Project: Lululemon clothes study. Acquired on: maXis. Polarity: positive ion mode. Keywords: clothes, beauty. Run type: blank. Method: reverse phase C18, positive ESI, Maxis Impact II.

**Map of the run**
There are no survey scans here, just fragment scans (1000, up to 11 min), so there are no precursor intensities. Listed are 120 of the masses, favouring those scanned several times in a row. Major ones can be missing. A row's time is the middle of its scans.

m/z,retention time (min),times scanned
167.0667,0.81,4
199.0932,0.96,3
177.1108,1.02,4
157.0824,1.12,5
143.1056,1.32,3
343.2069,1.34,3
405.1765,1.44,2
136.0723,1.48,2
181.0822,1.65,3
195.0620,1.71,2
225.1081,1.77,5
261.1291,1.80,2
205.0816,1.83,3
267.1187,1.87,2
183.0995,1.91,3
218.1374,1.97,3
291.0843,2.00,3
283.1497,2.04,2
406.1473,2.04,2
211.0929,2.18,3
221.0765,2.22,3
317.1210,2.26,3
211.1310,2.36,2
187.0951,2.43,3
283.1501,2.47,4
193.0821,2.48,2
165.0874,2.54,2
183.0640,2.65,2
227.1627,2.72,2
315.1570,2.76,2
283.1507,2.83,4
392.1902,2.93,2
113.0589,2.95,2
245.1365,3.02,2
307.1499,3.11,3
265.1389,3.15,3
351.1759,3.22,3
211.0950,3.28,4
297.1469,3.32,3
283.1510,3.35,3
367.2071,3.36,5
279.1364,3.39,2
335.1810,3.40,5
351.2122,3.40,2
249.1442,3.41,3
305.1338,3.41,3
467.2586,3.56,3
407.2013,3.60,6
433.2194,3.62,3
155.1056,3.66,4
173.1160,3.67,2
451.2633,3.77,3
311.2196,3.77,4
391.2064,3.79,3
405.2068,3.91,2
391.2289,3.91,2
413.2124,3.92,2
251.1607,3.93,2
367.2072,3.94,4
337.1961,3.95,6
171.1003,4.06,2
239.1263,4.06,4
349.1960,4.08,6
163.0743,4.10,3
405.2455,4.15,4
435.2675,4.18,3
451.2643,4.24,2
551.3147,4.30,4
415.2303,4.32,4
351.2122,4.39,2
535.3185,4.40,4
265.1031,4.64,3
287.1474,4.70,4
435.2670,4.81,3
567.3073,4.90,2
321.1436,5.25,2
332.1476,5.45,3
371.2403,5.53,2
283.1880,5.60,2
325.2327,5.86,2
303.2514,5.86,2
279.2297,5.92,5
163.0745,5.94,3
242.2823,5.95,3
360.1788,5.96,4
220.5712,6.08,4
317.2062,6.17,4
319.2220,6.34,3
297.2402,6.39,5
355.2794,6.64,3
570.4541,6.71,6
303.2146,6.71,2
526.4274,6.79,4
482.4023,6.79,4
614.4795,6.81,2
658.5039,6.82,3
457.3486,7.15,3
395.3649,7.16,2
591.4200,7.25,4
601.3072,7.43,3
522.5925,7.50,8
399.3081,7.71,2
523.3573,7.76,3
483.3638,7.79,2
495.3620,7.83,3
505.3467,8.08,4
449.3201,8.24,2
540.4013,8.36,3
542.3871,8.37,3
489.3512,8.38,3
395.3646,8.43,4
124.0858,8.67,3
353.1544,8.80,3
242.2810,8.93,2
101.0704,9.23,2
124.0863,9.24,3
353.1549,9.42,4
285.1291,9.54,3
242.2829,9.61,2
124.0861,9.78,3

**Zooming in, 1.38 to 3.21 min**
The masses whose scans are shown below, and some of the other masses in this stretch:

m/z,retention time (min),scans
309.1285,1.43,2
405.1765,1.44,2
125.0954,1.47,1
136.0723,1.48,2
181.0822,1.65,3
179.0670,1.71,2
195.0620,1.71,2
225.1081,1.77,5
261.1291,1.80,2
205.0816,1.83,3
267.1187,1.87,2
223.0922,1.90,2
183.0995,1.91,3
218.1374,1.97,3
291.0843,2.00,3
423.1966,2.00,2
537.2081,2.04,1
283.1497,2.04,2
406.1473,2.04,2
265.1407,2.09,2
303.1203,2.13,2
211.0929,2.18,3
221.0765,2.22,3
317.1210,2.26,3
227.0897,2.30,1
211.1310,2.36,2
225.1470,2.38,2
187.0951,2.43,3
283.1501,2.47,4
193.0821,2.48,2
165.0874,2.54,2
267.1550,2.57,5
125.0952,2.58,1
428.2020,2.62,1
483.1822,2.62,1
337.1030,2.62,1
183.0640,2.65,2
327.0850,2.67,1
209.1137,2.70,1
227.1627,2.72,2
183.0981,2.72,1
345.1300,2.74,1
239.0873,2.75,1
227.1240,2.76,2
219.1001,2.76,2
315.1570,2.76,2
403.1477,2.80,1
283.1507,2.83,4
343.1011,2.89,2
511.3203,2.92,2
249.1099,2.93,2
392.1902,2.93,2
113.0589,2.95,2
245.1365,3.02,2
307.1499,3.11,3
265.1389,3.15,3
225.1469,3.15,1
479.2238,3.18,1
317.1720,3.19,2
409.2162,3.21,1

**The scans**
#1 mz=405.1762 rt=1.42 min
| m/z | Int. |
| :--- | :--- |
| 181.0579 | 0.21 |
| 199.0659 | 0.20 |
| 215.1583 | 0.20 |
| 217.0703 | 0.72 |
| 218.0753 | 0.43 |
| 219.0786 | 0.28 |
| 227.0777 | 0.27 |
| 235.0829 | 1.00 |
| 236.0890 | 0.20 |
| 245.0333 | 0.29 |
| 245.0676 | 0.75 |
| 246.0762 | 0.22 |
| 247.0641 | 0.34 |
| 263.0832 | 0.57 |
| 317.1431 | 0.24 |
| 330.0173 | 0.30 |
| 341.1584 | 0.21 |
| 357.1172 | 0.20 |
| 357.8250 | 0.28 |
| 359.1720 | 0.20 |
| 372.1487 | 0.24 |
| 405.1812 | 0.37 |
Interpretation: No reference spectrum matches. Ranked ion formulas (unconfirmed): C19H25N4O6+, score 0.18. Losses from the precursor: CH2O2 to 359.1720, CH2O2 + H2O to 341.1584.

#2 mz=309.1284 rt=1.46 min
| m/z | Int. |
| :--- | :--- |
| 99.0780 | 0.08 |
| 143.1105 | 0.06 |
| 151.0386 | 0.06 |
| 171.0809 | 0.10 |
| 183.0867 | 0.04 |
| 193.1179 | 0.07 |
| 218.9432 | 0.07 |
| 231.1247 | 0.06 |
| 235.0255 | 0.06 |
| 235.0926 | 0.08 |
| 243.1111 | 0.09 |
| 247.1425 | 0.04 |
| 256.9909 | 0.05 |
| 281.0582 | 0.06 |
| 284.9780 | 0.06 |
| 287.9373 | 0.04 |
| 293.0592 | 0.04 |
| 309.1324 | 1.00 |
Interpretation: Tentative composition C14H22NaO6+. This ion alone may not settle the call.

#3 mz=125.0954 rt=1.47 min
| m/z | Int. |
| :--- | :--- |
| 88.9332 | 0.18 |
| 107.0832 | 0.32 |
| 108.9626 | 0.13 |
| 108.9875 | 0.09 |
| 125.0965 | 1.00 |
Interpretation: Composition C8H13O+; not identified further. A better scan would help confirm this.

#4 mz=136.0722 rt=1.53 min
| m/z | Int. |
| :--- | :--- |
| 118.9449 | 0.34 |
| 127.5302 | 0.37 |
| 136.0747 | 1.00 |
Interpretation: Tentative composition C6H11NNaO+. A better scan would help confirm this.

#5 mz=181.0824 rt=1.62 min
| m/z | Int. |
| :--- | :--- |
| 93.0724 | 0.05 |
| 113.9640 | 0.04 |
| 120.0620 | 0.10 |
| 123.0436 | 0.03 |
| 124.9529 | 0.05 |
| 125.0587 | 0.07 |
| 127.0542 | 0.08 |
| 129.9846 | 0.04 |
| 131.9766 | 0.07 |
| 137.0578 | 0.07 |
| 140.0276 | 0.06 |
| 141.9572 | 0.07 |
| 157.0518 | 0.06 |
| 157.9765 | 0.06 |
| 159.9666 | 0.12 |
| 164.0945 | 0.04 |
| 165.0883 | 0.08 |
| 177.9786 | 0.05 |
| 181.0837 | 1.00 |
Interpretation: Likely inorganic or metal-containing ion. A better scan would help confirm this.

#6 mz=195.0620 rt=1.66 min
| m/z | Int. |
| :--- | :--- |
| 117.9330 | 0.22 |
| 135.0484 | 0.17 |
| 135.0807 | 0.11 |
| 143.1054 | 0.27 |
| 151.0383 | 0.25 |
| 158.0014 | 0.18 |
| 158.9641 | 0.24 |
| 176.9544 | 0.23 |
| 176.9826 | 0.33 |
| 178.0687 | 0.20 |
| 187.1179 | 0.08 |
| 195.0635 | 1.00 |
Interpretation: Tentative composition C8H12NaO4+. A better scan would help confirm this.

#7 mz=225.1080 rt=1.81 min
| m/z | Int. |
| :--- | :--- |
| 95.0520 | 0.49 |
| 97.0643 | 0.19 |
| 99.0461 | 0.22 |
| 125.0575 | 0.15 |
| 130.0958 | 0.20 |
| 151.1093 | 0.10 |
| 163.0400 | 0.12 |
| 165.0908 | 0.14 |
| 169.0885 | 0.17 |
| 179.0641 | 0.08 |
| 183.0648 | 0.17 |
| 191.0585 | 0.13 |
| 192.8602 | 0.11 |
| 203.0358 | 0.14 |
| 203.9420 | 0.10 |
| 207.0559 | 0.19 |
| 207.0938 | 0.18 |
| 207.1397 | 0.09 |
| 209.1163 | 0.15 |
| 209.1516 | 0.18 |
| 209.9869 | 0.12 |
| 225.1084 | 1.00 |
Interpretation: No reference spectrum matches. No formula scored well. Losses from the precursor: C2H2O3 to 151.1093. Low-mass fragments fit 130.0958 C5H12N3O+.

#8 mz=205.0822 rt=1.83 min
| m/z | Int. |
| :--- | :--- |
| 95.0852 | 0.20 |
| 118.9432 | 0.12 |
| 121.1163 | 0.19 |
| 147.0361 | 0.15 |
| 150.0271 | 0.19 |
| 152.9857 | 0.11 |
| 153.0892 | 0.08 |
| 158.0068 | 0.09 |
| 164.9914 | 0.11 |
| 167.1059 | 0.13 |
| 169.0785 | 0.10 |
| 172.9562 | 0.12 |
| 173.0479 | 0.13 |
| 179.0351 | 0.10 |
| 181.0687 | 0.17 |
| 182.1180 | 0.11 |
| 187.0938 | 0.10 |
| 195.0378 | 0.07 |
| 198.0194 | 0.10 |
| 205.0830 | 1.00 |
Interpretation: Tentative composition C10H14NaO3+. This ion alone may not settle the call.

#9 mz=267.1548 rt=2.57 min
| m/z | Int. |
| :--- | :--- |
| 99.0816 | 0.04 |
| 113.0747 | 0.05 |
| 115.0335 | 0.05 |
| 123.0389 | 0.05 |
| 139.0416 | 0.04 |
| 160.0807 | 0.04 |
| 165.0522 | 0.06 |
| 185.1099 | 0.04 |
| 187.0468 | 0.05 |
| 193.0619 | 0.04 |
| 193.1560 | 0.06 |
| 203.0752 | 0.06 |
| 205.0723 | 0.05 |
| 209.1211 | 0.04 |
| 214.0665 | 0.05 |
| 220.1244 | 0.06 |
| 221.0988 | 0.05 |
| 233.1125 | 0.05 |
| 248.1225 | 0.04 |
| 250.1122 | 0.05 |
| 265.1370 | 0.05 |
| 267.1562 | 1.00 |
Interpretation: Tentative composition C13H24NaO4+. A better scan would help confirm this.

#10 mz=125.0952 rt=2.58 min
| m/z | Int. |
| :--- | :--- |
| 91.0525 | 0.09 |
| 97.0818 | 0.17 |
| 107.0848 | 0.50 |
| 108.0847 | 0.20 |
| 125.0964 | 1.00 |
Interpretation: C8H13O+; most likely C8H12O as [M+H]+. No structure assigned.
Peaks: 91.0525 = C7H7+; 107.0848 = C8H11+ (loss of H2O); 125.0964 = C8H13O+ (precursor)

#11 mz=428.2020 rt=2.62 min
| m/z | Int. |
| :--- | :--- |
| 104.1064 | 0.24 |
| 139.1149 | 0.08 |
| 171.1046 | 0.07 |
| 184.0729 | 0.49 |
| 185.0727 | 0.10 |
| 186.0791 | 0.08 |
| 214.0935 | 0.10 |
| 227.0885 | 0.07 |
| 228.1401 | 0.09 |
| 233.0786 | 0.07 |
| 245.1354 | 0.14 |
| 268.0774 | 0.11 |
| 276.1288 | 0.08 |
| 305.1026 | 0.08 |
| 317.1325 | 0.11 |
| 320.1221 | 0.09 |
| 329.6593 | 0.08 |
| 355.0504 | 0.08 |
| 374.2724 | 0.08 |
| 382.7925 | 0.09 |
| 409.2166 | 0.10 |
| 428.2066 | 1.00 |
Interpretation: A weak lead: LPC 9:1;O2, C17H34NO9P, [M+H]+. A better scan would help confirm this.
Peaks: 104.1064 = C5H14NO+; 184.0729 = C5H15NO4P+; 228.1401 = C15H18NO+; 305.1026 = C9H22O9P+; 317.1325 = C11H26O8P+; 428.2066 = C17H35NO9P+ (precursor)

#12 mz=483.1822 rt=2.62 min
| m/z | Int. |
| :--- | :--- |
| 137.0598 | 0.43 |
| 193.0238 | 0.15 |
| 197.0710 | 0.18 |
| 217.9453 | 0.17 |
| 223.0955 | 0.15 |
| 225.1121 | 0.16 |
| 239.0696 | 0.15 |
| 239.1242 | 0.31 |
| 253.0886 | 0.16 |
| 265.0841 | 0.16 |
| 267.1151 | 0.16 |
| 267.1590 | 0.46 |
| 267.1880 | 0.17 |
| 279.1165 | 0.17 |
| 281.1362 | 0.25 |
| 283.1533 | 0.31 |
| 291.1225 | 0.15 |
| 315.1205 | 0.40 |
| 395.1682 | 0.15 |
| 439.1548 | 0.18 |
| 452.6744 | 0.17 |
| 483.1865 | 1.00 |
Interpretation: C21H32NaO11+; most likely C21H32O11 as [M+Na]+. No structure assigned. This ion alone may not settle the call.
Peaks: 137.0598 = C8H9O2+; 239.1242 = C11H20NaO4+; 253.0886 = C16H13O3+; 439.1548 = C19H28NaO10+ (loss of C2H4O); 483.1865 = C21H32NaO11+ (precursor)

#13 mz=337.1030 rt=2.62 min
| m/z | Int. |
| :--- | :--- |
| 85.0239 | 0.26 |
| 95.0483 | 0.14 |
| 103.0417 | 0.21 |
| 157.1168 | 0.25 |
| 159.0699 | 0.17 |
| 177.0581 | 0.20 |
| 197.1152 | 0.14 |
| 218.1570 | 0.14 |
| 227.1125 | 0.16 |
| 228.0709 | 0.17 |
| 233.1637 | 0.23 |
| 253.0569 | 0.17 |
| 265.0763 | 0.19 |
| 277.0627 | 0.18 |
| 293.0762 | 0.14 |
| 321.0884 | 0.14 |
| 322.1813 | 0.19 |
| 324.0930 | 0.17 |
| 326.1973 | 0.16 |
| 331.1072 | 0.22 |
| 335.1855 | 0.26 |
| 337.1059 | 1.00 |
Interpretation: Tentative composition C18H18NaO5+. This ion alone may not settle the call. Much of the strong signal is not assigned to this ion.

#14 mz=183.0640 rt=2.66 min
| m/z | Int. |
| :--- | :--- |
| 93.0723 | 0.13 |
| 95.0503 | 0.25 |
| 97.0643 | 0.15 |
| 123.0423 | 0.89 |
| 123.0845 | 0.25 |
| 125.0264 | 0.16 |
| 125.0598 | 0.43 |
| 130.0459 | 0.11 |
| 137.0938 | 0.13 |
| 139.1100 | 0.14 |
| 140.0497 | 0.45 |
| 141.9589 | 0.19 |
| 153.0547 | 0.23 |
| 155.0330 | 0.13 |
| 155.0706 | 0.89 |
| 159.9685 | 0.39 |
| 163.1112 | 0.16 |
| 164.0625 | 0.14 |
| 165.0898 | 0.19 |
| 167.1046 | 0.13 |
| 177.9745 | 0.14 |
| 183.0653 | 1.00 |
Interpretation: C9H11O4+; most likely C9H10O4 as [M+H]+. No structure assigned.

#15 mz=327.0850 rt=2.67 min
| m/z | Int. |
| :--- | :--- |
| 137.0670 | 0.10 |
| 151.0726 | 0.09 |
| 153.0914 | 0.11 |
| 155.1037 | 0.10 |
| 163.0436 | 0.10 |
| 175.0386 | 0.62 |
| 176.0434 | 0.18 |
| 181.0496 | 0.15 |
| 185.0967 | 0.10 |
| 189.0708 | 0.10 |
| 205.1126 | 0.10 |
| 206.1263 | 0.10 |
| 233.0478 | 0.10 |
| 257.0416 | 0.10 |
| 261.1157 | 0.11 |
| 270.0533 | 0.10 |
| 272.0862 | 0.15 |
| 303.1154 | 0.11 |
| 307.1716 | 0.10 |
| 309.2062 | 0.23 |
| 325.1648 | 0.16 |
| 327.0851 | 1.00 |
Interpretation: Tentative composition C18H15O6+. A better scan would help confirm this.

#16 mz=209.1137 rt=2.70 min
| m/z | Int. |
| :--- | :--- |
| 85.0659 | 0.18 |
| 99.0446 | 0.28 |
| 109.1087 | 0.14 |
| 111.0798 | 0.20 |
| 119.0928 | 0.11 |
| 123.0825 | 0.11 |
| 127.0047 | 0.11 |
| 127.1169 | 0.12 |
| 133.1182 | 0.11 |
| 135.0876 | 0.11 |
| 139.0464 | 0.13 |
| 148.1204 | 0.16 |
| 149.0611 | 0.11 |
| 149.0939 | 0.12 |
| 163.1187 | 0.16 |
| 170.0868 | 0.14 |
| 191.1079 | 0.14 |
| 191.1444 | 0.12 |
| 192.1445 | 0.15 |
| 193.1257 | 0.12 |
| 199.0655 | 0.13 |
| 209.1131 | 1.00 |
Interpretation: Tentative composition C10H18NaO3+. This spectrum alone may not be enough to confirm it. Much of the strong signal is not assigned to this ion.

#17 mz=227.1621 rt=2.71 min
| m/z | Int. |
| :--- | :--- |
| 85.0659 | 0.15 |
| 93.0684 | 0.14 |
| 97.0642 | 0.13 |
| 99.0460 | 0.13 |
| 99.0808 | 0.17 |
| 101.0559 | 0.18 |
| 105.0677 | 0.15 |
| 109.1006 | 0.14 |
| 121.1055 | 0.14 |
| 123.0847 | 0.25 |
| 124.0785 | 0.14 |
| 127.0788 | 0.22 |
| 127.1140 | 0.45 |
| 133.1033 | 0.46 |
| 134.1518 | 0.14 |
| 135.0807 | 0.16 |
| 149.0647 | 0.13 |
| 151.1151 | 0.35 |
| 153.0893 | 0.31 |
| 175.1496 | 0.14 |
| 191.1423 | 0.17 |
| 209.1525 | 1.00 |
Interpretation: Composition C13H23O3+; not identified further. A better scan would help confirm this. Much of the strong signal is not assigned to this ion.

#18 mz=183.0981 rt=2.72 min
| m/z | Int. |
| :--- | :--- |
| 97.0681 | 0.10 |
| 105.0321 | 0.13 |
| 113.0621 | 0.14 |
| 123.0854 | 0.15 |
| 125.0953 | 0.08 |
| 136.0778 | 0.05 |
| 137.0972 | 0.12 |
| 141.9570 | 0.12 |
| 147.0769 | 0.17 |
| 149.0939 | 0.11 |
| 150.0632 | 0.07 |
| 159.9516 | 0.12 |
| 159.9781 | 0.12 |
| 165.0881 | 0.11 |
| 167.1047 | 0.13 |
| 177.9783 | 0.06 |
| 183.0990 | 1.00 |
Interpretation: Tentative composition C8H16NaO3+. This ion alone may not settle the call.

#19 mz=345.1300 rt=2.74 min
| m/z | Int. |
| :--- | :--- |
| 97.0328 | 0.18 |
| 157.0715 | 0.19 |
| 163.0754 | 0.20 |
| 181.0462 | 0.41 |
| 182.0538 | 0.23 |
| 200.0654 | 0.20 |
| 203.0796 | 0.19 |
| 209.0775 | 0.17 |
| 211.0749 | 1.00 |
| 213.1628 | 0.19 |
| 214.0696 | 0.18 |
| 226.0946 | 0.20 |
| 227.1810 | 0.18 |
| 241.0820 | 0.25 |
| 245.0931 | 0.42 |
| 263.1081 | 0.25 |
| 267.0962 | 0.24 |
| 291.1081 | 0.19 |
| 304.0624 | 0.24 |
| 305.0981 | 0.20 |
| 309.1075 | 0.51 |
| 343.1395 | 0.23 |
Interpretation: Tentative composition C19H21O6+. A better scan would help confirm this. Much of the strong signal is not assigned to this ion.

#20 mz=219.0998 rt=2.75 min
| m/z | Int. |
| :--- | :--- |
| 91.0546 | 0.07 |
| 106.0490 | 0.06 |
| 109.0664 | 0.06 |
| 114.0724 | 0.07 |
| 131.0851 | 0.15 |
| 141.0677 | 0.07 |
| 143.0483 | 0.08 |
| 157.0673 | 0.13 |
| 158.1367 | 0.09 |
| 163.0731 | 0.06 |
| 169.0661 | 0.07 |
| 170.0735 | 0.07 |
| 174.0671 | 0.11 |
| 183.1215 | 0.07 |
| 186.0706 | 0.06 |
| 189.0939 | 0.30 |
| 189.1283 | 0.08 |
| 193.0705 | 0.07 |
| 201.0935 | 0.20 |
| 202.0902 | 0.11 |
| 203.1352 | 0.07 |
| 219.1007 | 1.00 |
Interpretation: Tentative composition C13H15O3+.

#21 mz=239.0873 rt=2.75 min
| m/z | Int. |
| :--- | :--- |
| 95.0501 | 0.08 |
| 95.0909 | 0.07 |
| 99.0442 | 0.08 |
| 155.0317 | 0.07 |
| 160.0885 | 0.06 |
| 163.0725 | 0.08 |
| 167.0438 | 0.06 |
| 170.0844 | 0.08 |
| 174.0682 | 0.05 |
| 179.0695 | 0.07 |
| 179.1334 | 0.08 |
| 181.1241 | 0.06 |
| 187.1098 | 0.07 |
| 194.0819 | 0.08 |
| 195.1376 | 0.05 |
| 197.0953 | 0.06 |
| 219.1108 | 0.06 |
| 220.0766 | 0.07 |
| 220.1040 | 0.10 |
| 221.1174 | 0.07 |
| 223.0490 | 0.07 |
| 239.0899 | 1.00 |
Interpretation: Tentative composition C10H16NaO5+. This ion alone may not settle the call.

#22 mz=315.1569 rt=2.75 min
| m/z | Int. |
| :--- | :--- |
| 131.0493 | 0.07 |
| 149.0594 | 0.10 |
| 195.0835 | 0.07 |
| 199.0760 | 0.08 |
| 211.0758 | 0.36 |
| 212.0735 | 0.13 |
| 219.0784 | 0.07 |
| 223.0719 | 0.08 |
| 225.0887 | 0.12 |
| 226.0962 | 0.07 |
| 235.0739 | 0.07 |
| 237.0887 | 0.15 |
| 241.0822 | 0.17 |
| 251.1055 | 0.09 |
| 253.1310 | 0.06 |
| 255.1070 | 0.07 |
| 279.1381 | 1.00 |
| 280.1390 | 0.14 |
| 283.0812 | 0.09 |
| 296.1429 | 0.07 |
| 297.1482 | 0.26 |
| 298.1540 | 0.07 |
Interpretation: Tentative composition C19H23O4+.
Peaks: 131.0493 = C9H7O+; 149.0594 = C9H9O2+; 199.0760 = C13H11O2+; 211.0758 = C14H11O2+; 219.0784 = C16H11O+; 225.0887 = C15H13O2+ (loss of C4H10O2); 235.0739 = C16H11O2+; 237.0887 = C16H13O2+; 251.1055 = C17H15O2+; 279.1381 = C19H19O2+ (loss of 2 H2O); 297.1482 = C19H21O3+ (loss of H2O)

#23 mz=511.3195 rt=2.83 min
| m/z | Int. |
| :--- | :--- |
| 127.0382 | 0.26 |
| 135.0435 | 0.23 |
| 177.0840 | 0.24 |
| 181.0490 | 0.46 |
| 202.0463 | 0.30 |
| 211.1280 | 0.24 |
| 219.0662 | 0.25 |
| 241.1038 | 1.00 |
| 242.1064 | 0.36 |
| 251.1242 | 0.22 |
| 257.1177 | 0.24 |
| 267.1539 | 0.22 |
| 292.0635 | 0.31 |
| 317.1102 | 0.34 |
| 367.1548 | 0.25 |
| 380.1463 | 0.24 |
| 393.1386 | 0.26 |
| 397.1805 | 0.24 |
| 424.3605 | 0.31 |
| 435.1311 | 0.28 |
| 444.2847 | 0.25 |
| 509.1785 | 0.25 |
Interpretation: Tentative composition C26H48NaO8+. A better scan would help confirm this.

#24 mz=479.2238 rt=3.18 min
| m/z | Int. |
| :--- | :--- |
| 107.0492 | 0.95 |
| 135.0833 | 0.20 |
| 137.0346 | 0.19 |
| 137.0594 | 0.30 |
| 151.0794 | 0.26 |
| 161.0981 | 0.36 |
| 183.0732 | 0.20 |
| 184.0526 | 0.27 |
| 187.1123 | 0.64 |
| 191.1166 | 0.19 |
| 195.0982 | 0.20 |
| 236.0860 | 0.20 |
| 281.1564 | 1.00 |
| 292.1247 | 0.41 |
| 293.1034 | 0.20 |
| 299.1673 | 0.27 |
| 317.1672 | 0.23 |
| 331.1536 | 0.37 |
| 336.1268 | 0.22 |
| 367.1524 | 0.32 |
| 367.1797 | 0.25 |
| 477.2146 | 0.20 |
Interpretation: Tentative composition C25H35O9+. A better scan would help confirm this.
Possible structures for C25H34O9 [M+H]+ (probability): OCC1OC(OC(CCc2ccc(O)cc2)CC(O)CCc2ccc(O)cc2)C(O)C(O)C1O: 23%; OCC1OC(OC(CCc2ccc(O)cc2)C(O)CCCc2ccc(O)cc2)C(O)C(O)C1O: 3%; OCC1OC(OC(CCCCc2ccc(O)c(O)c2)CCc2ccc(O)cc2)C(O)C(O)C1O: 3%; not listed: 71%
Peaks: 107.0492 = C7H7O+; 137.0594 = C8H9O2+; 161.0981 = C11H13O+; 187.1123 = C13H15O+; 293.1034 = C15H17O6+; 331.1536 = C19H23O5+; 367.1524 = C22H23O5+

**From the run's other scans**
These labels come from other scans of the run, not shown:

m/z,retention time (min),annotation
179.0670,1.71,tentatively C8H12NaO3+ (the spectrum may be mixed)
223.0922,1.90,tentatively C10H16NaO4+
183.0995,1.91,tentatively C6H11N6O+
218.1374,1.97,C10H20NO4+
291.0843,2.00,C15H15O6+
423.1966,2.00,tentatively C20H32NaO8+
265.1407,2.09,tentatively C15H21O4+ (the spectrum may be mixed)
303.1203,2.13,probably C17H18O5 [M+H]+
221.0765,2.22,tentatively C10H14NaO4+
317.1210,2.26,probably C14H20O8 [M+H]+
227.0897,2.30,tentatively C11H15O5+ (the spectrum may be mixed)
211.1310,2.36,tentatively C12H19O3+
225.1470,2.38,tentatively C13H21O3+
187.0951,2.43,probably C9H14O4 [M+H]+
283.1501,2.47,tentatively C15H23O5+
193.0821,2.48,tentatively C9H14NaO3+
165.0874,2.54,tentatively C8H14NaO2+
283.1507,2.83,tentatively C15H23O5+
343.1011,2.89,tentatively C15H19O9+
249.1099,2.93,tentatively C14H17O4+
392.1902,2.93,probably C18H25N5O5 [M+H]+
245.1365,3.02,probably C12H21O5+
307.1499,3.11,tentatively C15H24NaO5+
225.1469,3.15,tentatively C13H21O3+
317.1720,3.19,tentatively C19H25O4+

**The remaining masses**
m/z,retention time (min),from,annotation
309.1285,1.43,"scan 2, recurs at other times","tentatively C14H22NaO6+ (perhaps background, or a peak's tail)"
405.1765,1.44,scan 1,no label
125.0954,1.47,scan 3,probably C8H13O+
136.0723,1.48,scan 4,tentatively C6H11NNaO+
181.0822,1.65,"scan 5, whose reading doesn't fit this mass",no label
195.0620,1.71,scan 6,tentatively C8H12NaO4+
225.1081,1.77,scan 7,no label
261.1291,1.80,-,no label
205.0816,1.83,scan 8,tentatively C10H14NaO3+
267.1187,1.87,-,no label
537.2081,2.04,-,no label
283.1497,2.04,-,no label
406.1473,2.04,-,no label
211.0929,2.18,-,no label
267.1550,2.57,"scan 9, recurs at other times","tentatively C13H24NaO4+ (perhaps background, or a peak's tail)"
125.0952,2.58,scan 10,probably C8H12O [M+H]+
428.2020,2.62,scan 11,"tentatively LPC 9:1;O2, C17H34NO9P [M+H]+"
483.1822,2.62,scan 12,probably C21H32O11 [M+Na]+
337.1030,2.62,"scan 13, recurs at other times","tentatively C18H18NaO5+ (the spectrum may be mixed) (perhaps background, or a peak's tail)"
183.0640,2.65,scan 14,probably C9H10O4 [M+H]+
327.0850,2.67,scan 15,tentatively C18H15O6+
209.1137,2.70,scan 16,tentatively C10H18NaO3+ (the spectrum may be mixed)
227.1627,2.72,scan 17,probably C13H23O3+ (the spectrum may be mixed)
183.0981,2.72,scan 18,tentatively C8H16NaO3+
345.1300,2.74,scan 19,tentatively C19H21O6+ (the spectrum may be mixed)
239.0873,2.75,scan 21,tentatively C10H16NaO5+
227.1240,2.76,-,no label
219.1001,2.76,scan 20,tentatively C13H15O3+
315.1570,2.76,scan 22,tentatively C19H23O4+
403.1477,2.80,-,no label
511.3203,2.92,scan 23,tentatively C26H48NaO8+
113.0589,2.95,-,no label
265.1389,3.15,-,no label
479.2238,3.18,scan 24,tentatively C25H35O9+
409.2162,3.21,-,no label